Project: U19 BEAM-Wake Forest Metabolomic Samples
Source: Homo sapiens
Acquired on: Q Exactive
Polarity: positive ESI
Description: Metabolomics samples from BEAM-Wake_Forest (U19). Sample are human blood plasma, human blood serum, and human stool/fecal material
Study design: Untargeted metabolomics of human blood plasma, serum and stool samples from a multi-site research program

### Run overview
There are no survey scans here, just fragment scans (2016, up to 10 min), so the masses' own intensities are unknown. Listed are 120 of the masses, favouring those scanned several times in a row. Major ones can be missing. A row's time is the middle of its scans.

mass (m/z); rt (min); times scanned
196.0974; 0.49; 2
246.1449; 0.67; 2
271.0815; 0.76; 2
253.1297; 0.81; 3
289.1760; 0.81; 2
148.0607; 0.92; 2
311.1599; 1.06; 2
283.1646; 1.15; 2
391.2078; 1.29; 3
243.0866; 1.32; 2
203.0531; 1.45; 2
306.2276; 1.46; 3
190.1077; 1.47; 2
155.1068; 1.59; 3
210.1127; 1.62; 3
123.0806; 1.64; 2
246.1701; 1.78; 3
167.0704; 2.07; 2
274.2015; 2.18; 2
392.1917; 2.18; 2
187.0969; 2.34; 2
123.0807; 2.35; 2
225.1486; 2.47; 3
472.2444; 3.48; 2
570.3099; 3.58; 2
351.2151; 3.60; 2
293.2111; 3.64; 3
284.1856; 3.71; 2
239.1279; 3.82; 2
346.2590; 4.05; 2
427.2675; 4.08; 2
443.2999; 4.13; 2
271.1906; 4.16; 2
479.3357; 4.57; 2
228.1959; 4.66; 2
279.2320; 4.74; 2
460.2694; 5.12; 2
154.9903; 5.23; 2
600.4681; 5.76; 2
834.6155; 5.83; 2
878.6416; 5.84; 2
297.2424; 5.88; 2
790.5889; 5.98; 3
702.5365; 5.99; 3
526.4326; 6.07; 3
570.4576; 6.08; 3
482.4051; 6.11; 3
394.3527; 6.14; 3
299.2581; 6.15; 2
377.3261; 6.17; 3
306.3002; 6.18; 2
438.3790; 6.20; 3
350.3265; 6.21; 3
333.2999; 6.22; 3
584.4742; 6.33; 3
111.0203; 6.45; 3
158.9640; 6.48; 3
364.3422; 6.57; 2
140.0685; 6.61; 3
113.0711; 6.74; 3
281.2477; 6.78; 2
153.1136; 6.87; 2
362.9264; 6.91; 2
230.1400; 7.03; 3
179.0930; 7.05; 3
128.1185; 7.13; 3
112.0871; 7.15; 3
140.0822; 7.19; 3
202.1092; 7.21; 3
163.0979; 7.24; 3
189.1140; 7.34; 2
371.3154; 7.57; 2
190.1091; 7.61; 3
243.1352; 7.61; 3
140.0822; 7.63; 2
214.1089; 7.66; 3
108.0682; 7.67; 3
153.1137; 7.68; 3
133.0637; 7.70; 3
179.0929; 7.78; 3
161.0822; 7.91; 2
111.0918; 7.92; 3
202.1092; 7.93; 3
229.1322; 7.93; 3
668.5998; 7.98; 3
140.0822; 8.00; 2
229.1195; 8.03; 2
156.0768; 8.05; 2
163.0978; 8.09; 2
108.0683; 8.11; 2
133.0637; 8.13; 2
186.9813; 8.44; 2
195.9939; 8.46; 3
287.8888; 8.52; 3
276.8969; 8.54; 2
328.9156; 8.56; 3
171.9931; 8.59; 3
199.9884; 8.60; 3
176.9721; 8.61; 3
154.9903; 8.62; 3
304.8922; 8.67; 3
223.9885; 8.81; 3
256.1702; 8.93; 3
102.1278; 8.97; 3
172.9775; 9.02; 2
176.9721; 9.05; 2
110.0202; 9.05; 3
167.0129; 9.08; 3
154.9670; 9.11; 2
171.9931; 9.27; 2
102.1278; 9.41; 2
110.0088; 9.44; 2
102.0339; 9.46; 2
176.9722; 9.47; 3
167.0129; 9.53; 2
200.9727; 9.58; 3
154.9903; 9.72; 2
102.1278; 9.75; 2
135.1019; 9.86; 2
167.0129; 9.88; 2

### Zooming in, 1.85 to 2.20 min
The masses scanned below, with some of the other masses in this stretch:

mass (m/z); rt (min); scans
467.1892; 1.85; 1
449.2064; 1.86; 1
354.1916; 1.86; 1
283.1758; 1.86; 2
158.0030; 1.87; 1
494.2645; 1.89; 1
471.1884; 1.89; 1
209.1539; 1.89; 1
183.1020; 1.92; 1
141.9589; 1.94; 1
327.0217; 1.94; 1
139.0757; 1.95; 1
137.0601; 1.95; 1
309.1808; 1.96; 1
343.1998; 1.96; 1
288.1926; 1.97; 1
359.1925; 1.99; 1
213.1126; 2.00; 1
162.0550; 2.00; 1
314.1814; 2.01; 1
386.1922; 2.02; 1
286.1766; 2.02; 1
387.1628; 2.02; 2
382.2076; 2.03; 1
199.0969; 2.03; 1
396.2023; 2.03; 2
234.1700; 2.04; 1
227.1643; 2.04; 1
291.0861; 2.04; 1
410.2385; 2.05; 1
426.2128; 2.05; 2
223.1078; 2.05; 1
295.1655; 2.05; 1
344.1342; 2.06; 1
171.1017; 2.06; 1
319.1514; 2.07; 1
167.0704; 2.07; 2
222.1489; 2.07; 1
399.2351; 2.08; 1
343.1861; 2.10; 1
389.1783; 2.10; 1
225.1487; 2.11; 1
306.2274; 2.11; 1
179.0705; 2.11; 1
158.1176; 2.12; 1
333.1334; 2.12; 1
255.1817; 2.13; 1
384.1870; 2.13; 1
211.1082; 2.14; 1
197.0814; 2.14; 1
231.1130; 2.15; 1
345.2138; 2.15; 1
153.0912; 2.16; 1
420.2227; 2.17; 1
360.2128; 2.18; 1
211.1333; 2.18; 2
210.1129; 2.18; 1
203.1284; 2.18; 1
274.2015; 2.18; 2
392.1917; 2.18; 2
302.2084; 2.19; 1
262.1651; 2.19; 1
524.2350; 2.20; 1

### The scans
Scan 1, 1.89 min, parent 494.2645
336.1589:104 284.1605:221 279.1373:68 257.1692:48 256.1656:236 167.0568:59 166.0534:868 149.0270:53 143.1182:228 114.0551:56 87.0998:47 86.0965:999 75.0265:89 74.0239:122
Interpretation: Fragments with one fitting formula: 143.1182 C7H15N2O+, 114.0551 C5H8NO2+, 86.0965 C5H12N+, 74.0239 C2H4NO2+. Often a marker: 86.0965 (leucine or isoleucine immonium); isomers are possible. No confident formula. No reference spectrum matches.

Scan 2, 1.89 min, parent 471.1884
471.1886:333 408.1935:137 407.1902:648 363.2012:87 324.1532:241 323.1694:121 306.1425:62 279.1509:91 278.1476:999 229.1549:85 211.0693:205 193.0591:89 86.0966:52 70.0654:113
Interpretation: Ion C18H32N4NaO7S+, likely [M+Na]+ of C18H32N4O7S; structure open. (p = 0.97).
Peak assignments:
471.1886 C18H32N4NaO7S+ precursor
407.1902 C17H28N4NaO6+ loss of CH4OS
363.2012 C16H28N4NaO4+
324.1532 C13H23N3NaO5+
323.1694 C13H24N4NaO4+
306.1425 C13H21N3NaO4+
278.1476 C12H21N3NaO3+
229.1549 C11H21N2O3+
211.0693 C7H12N2NaO4+
193.0591 C7H10N2NaO3+
86.0966 C5H12N+
70.0654 C4H8N+
Candidates for C18H32N4O7S [M+Na]+, with the chance of each:
CC(=O)NC(CCC(N)=O)C(=O)NC(CC(C)C)C(=O)NC(CCS(C)=O)C(=O)O (in silico): 5%
CCC(C)C(NC(=O)C(CCC(N)=O)NC(C)=O)C(=O)NC(CCS(C)=O)C(=O)O (in silico): 5%
none of these: 90%

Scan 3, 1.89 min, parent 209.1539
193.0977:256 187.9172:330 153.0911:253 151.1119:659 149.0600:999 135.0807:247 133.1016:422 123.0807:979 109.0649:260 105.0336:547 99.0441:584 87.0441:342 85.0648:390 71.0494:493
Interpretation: Ion C13H21O2+, likely [M+H]+ of C13H20O2; structure open. (p = 1.00).
Peak assignments:
153.0911 C9H13O2+ loss of C4H8
151.1119 C10H15O+ loss of C3H6O
135.0807 C9H11O+ loss of C4H10O
133.1016 C10H13+ loss of C3H8O2
123.0807 C8H11O+ loss of C5H10O
109.0649 C7H9O+
105.0336 C7H5O+
99.0441 C5H7O2+
87.0441 C4H7O2+
85.0648 C5H9O+
71.0494 C4H7O+
Candidates for C13H20O2 [M+H]+, with the chance of each:
CC(=O)C=CC12OC1(C)CCCC2(C)C: 31%
CC(=O)C=CC1C(C)=CC(O)CC1(C)C: 14%
none of these: 55%

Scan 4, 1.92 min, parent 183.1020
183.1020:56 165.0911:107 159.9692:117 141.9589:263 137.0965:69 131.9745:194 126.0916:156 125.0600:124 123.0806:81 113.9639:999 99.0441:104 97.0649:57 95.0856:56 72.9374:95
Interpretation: Ion formula C10H15O3+; adduct and structure open. This scan alone may not settle the call. Some main peaks are unassigned, so the spectrum may be mixed.

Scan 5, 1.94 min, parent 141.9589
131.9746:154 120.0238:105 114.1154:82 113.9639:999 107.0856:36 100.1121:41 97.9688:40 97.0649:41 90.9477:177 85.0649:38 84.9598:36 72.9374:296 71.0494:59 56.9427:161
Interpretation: Reads as inorganic or metal-containing ion. (p = 0.80)

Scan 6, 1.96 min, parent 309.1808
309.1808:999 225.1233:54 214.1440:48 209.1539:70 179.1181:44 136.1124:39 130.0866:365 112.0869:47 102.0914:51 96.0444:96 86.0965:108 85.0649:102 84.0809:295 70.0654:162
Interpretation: Ion formula probably C16H25N2O4+. (p = 0.64).
Peak assignments:
309.1808 C16H25N2O4+ precursor
225.1233 C11H17N2O3+ loss of C5H8O
214.1440 C11H20NO3+ loss of C5H5NO
209.1539 C13H21O2+
179.1181 C10H15N2O+
136.1124 C9H14N+
130.0866 C6H12NO2+
102.0914 C5H12NO+
96.0444 C5H6NO+
86.0965 C5H12N+
85.0649 C5H9O+
84.0809 C5H10N+
70.0654 C4H8N+

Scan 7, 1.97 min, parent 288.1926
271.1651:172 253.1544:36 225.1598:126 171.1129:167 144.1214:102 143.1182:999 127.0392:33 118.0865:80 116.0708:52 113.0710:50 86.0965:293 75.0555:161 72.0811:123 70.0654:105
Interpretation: Ion C13H26N3O4+, likely [M+H]+ of C13H25N3O4; structure open. (p = 0.96).
Peak assignments:
271.1651 C13H23N2O4+ loss of NH3
225.1598 C12H21N2O2+ loss of CH5NO2
171.1129 C8H15N2O2+
143.1182 C7H15N2O+
118.0865 C5H12NO2+
116.0708 C5H10NO2+
113.0710 C5H9N2O+
86.0965 C5H12N+
75.0555 C2H7N2O+
72.0811 C4H10N+
70.0654 C4H8N+
Candidates for C13H25N3O4 [M+H]+, with the chance of each:
Gly-Ile-Val, CCC(C)C(NC(=O)CN)C(=O)NC(C(=O)O)C(C)C: 10%
none of these: 90%

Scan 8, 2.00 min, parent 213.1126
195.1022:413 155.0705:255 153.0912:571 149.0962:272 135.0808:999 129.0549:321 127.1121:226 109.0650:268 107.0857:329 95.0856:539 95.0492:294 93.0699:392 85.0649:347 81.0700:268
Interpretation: Formula only (level 4): ion C11H17O4+; adduct uncertain.
Peak assignments:
195.1022 C11H15O3+ loss of H2O
155.0705 C8H11O3+ loss of C3H6O
153.0912 C9H13O2+ loss of C2H4O2
149.0962 C10H13O+ loss of CH2O2 + H2O
135.0808 C9H11O+ loss of C2H6O3
129.0549 C6H9O3+ loss of C5H8O
127.1121 C8H15O+ loss of C3H2O3
109.0650 C7H9O+
107.0857 C8H11+
95.0856 C7H11+
95.0492 C6H7O+
93.0699 C7H9+
85.0649 C5H9O+
81.0700 C6H9+

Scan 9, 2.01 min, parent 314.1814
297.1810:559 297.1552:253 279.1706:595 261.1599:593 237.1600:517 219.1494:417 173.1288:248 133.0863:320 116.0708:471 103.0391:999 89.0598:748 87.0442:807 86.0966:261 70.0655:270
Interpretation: Ion formula probably C12H28NO8+. The call may need more than this one scan. (p = 0.63).
Peak assignments:
297.1552 C12H25O8+ loss of NH3
133.0863 C6H13O3+
103.0391 C4H7O3+
89.0598 C4H9O2+
87.0442 C4H7O2+

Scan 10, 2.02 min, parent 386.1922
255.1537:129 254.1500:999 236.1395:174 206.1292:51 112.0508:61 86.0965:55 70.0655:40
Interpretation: Ion C17H28N3O7+, likely [M+H]+ of C17H27N3O7; structure open. (p = 0.96).
Peak assignments:
254.1500 C12H20N3O3+
236.1395 C12H18N3O2+
206.1292 C11H16N3O+
112.0508 C4H6N3O+
86.0965 C5H12N+
70.0655 C4H8N+

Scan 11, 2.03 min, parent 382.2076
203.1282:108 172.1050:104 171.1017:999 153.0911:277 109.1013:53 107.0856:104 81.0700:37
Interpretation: Ion C16H32NO9+, likely [M+NH4]+ of C16H28O9; structure open. (p = 0.98).
Peak assignments:
203.1282 C10H19O4+
171.1017 C9H15O3+
153.0911 C9H13O2+
109.1013 C8H13+
107.0856 C8H11+

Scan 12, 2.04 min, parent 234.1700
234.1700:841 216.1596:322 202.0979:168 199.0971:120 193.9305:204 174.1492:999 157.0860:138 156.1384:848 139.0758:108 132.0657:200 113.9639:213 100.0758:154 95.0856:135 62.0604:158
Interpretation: Ion formula C11H24NO4+; adduct and structure open. (p = 1.00).
Peak assignments:
234.1700 C11H24NO4+ precursor
216.1596 C11H22NO3+ loss of H2O
174.1492 C9H20NO2+ loss of C2H4O2
157.0860 C8H13O3+
156.1384 C9H18NO+ loss of C2H6O3
139.0758 C8H11O2+
132.0657 C5H10NO3+
100.0758 C5H10NO+
95.0856 C7H11+
62.0604 C2H8NO+

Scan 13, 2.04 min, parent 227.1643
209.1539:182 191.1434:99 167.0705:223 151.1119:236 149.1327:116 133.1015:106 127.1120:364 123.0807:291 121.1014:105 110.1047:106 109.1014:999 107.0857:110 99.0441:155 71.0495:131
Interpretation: Ion C13H23O3+, likely [M+H]+ of C13H22O3; structure open. (p = 0.88).
Peak assignments:
209.1539 C13H21O2+ loss of H2O
191.1434 C13H19O+ loss of 2 H2O
151.1119 C10H15O+ loss of C3H8O2
149.1327 C11H17+ loss of C2H6O3
133.1015 C10H13+
127.1120 C8H15O+
123.0807 C8H11O+
121.1014 C9H13+
109.1014 C8H13+
107.0857 C8H11+
99.0441 C5H7O2+
71.0495 C4H7O+
Candidates for C13H22O3 [M+H]+, with the chance of each:
6,6-dimethyl-2,5,10-undecanetrione, CC(=O)CCCC(C)(C)C(=O)CCC(C)=O: 19%
none of these: 81%

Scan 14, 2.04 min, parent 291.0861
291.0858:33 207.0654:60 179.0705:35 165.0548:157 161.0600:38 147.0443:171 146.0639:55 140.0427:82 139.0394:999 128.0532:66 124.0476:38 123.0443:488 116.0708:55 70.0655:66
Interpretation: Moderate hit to epicatechin, Oc1cc(O)c2c(c1)OC(c1ccc(O)c(O)c1)C(O)C2; C15H14O6 as [M+H]+. The formula is firmer than the structure. The spectrum does not separate it from 3`,4,4`,5,7-Pentahydroxyflavan (Oc1cc(O)c2c(c1)OC(c1ccc(O)c(O)c1)CC2O).
Peak assignments:
291.0858 C15H15O6+ precursor
207.0654 C11H11O4+ loss of C4H4O2
179.0705 C10H11O3+
165.0548 C9H9O3+
161.0600 C10H9O2+
147.0443 C9H7O2+
139.0394 C7H7O3+
123.0443 C7H7O2+

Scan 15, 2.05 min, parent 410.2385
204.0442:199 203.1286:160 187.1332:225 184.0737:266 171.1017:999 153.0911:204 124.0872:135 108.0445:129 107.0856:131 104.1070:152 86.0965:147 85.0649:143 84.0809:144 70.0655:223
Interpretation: Ranked ion formulas (unconfirmed): C18H36NO9+, score 0.81. If C18H36NO9+: assigned ions: 203.1286 C10H19O4+, 187.1332 C10H19O3+, 171.1017 C9H15O3+, 153.0911 C9H13O2+, 107.0856 C8H11+, 85.0649 C5H9O+. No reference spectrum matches.

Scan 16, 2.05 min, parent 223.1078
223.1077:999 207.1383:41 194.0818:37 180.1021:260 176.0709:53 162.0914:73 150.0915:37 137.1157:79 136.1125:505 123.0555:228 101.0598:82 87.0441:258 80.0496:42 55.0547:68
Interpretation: Ion formula probably C11H15N2O3+. (p = 0.82).
Peak assignments:
223.1077 C11H15N2O3+ precursor
194.0818 C10H12NO3+ loss of CH3N
180.1021 C10H14NO2+ loss of HNCO
176.0709 C10H10NO2+ loss of CH5NO
162.0914 C10H12NO+ loss of CH3NO2
150.0915 C9H12NO+ loss of C2H3NO2
136.1125 C9H14N+ loss of C2HNO3
123.0555 C6H7N2O+
101.0598 C5H9O2+
87.0441 C4H7O2+
80.0496 C5H6N+
55.0547 C4H7+

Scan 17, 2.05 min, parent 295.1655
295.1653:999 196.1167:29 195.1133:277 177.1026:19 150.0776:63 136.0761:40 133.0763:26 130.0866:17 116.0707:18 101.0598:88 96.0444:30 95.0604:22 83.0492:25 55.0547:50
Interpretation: Ion formula C15H23N2O4+; adduct and structure open. (p = 1.00).
Peak assignments:
295.1653 C15H23N2O4+ precursor
195.1133 C10H15N2O2+
177.1026 C10H13N2O+
136.0761 C8H10NO+
133.0763 C8H9N2+
130.0866 C6H12NO2+
116.0707 C5H10NO2+
101.0598 C5H9O2+
96.0444 C5H6NO+
95.0604 C5H7N2+
83.0492 C5H7O+
55.0547 C4H7+

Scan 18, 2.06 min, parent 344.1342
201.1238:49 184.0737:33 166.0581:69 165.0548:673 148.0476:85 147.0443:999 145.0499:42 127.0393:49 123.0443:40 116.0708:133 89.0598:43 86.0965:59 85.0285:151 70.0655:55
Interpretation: Ion formula C15H22NO8+; adduct and structure open. (p = 1.00). Likely class: Organooxygen compounds.
Peak assignments:
165.0548 C9H9O3+
147.0443 C9H7O2+
145.0499 C6H9O4+
127.0393 C6H7O3+
123.0443 C7H7O2+
89.0598 C4H9O2+
85.0285 C4H5O2+

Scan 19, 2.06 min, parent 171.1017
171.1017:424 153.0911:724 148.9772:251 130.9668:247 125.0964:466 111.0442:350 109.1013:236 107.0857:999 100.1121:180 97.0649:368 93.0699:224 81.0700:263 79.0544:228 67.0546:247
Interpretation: Ion formula C9H15O3+; adduct and structure open. (p = 1.00).
Peak assignments:
171.1017 C9H15O3+ precursor
153.0911 C9H13O2+ loss of H2O
125.0964 C8H13O+ loss of CH2O2
111.0442 C6H7O2+ loss of C3H8O
109.1013 C8H13+ loss of CH2O3
107.0857 C8H11+ loss of CH2O2 + H2O
97.0649 C6H9O+ loss of C3H6O2
93.0699 C7H9+ loss of C2H6O3
81.0700 C6H9+ loss of C3H6O3
79.0544 C6H7+ loss of C3H8O3
67.0546 C5H7+

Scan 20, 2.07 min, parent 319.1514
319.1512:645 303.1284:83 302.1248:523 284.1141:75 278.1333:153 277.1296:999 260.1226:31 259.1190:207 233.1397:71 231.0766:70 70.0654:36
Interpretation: Ion formula probably C14H19N6O3+. (p = 0.77).
Peak assignments:
319.1512 C14H19N6O3+ precursor
302.1248 C14H16N5O3+ loss of NH3
284.1141 C14H14N5O2+ loss of H2O + NH3
277.1296 C13H17N4O3+ loss of CH2N2
259.1190 C13H15N4O2+ loss of CH4N2O
233.1397 C12H17N4O+ loss of C2H2N2O2
231.0766 C12H11N2O3+ loss of C2H8N4

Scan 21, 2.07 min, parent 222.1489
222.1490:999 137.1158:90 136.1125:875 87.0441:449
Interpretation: Ion formula C13H20NO2+; adduct and structure open. (p = 0.91).
Peak assignments:
222.1490 C13H20NO2+ precursor
136.1125 C9H14N+ loss of C4H6O2
87.0441 C4H7O2+

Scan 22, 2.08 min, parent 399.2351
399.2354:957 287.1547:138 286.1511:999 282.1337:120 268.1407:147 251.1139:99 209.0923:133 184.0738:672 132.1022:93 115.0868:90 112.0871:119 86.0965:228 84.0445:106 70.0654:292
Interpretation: Reads as magnesium adduct ion (MgC18H35N2O6+). (p = 0.51)

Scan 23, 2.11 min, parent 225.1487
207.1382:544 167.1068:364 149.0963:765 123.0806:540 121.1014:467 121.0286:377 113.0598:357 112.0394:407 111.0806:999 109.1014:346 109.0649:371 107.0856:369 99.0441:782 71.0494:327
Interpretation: Ion formula C13H21O3+; adduct and structure open. (p = 1.00).
Peak assignments:
207.1382 C13H19O2+ loss of H2O
167.1068 C10H15O2+ loss of C3H6O
149.0963 C10H13O+ loss of C3H8O2
123.0806 C8H11O+
121.1014 C9H13+
121.0286 C7H5O2+
113.0598 C6H9O2+
111.0806 C7H11O+
109.1014 C8H13+
109.0649 C7H9O+
107.0856 C8H11+
99.0441 C5H7O2+
71.0494 C4H7O+

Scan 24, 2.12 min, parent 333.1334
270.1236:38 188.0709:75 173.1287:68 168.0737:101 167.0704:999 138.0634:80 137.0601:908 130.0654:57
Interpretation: Ion formula C18H21O6+; adduct and structure open. (p = 1.00).
Peak assignments:
167.0704 C9H11O3+
137.0601 C8H9O2+

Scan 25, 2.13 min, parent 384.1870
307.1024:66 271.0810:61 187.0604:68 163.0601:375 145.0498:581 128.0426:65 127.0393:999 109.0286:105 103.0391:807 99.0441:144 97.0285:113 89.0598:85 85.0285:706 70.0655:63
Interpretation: Ion C15H30NO10+, likely [M+NH4]+ of C15H26O10; structure open. (p = 0.99).
Peak assignments:
307.1024 C12H19O9+
271.0810 C12H15O7+
187.0604 C8H11O5+
163.0601 C6H11O5+
145.0498 C6H9O4+
127.0393 C6H7O3+
109.0286 C6H5O2+
103.0391 C4H7O3+
99.0441 C5H7O2+
97.0285 C5H5O2+
89.0598 C4H9O2+
85.0285 C4H5O2+
Candidates for C15H26O10 [M+NH4]+, with the chance of each:
CC(C)OC1OC(COC(=O)CC(C)(O)CC(=O)O)C(O)C(O)C1O: 22%
CC(C)OC1OC(CO)C(OC(=O)CC(C)(O)CC(=O)O)C(O)C1O: 13%
none of these: 65%

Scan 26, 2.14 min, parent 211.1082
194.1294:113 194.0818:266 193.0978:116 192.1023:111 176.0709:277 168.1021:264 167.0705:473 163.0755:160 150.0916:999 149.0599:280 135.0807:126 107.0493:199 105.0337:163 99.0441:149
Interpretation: Ion formula C10H15N2O3+; adduct and structure open. (p = 1.00).
Peak assignments:
194.0818 C10H12NO3+ loss of NH3
193.0978 C10H13N2O2+ loss of H2O
176.0709 C10H10NO2+ loss of H2O + NH3
168.1021 C9H14NO2+ loss of HNCO
167.0705 C9H11O3+ loss of CH4N2
150.0916 C9H12NO+ loss of CH3NO2
149.0599 C9H9O2+ loss of CH6N2O
135.0807 C9H11O+ loss of CH4N2O2
107.0493 C7H7O+
105.0337 C7H5O+
99.0441 C5H7O2+

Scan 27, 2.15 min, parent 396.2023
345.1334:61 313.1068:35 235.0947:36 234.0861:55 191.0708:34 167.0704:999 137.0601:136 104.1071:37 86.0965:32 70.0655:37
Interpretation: Ion C20H30NO7+, likely [M+NH4]+ of C20H26O7; structure open. (p = 0.93).
Peak assignments:
167.0704 C9H11O3+
137.0601 C8H9O2+
Candidates for C20H26O7 [M+NH4]+, with the chance of each:
4,7,9,9'-Tetrahydroxy-3,3'-dimethoxy-8-O-4'-neolignan, COc1cc(C(O)C(CO)Oc2ccc(CCCO)cc2OC)ccc1O: 8%
CCOC(c1ccc(O)c(OC)c1)C(CO)c1cc(OC)c(O)c(OC)c1: 3%
COc1cc(C(OC)C(CO)Oc2ccc(C(C)O)cc2OC)ccc1O (in silico): 3%
none of these: 86%

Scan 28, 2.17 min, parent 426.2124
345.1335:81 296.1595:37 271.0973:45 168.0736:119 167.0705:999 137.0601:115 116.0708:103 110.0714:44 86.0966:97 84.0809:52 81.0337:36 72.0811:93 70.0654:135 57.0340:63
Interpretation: Ion C21H32NO8+, likely [M+NH4]+ of C21H28O8; structure open. (p = 0.94).
Peak assignments:
345.1335 C19H21O6+
167.0705 C9H11O3+
137.0601 C8H9O2+
57.0340 C3H5O+

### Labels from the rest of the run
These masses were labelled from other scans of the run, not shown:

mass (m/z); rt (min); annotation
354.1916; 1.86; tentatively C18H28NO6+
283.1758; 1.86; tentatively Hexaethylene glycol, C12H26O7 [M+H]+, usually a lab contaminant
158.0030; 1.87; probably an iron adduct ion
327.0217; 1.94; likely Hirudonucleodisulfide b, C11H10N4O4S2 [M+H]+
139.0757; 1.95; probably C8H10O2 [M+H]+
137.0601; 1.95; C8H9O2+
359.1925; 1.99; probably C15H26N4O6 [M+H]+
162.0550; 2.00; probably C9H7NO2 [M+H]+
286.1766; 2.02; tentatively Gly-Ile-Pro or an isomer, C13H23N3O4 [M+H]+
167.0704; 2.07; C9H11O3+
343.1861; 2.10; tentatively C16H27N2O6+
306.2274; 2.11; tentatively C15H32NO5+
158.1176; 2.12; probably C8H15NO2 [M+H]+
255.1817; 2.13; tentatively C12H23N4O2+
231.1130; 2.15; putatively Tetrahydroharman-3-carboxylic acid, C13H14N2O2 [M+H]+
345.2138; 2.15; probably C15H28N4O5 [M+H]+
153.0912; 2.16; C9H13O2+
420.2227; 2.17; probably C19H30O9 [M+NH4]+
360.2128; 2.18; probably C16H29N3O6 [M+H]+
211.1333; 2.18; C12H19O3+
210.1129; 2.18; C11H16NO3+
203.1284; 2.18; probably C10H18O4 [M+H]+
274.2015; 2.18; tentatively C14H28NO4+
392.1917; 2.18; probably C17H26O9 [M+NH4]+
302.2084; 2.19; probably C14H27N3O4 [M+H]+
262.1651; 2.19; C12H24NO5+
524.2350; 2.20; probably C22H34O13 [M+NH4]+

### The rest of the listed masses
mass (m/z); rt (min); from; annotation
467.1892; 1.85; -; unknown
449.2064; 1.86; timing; probably [M+H]+ of the molecule that gives 471.1884 (C18H32N4O7S)
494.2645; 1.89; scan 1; unknown
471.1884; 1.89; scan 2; probably C18H32N4O7S [M+Na]+
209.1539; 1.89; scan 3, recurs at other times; probably C13H20O2 [M+H]+ (perhaps background, or a peak's tail)
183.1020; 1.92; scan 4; probably C10H15O3+ (the spectrum may be mixed)
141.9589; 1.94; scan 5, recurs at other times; probably an inorganic or metal-containing ion (perhaps background, or a peak's tail)
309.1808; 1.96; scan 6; tentatively C16H25N2O4+
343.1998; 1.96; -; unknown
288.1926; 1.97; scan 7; probably C13H25N3O4 [M+H]+
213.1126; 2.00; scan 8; C11H17O4+
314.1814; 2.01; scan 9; tentatively C12H28NO8+
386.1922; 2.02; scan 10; probably C17H27N3O7 [M+H]+
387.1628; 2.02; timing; probably [M+Na]+ of the molecule that gives 382.2076 (C16H28O9)
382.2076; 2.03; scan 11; probably C16H28O9 [M+NH4]+
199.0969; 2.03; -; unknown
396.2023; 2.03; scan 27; probably C20H26O7 [M+NH4]+
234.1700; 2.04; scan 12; C11H24NO4+
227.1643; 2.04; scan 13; probably C13H22O3 [M+H]+
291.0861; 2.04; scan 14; tentatively epicatechin or an isomer, C15H14O6 [M+H]+
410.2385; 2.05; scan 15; unknown
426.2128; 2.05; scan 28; probably C21H28O8 [M+NH4]+
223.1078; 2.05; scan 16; tentatively C11H15N2O3+
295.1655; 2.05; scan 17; C15H23N2O4+
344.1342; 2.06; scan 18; C15H22NO8+
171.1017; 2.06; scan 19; C9H15O3+
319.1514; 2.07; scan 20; tentatively C14H19N6O3+
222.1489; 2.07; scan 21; C13H20NO2+
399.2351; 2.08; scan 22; probably a magnesium adduct ion
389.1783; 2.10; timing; probably [M+2Na-H]+ of the molecule that gives 345.2138 (C15H28N4O5)
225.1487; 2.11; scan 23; C13H21O3+
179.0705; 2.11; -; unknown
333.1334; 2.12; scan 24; C18H21O6+
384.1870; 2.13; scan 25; probably C15H26O10 [M+NH4]+
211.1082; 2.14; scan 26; C10H15N2O3+
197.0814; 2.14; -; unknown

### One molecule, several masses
- At 1.89 min, 2 masses probably come from one molecule, C18H32N4O7S: 471.1884 [M+Na]+ and 449.2064 [M+H]+.
- At 2.03 min, 2 masses probably come from one molecule, C16H28O9: 382.2076 [M+NH4]+ and 387.1628 [M+Na]+.
- At 2.15 min, 2 masses probably come from one molecule, C15H28N4O5: 345.2138 [M+H]+ and 389.1783 [M+2Na-H]+.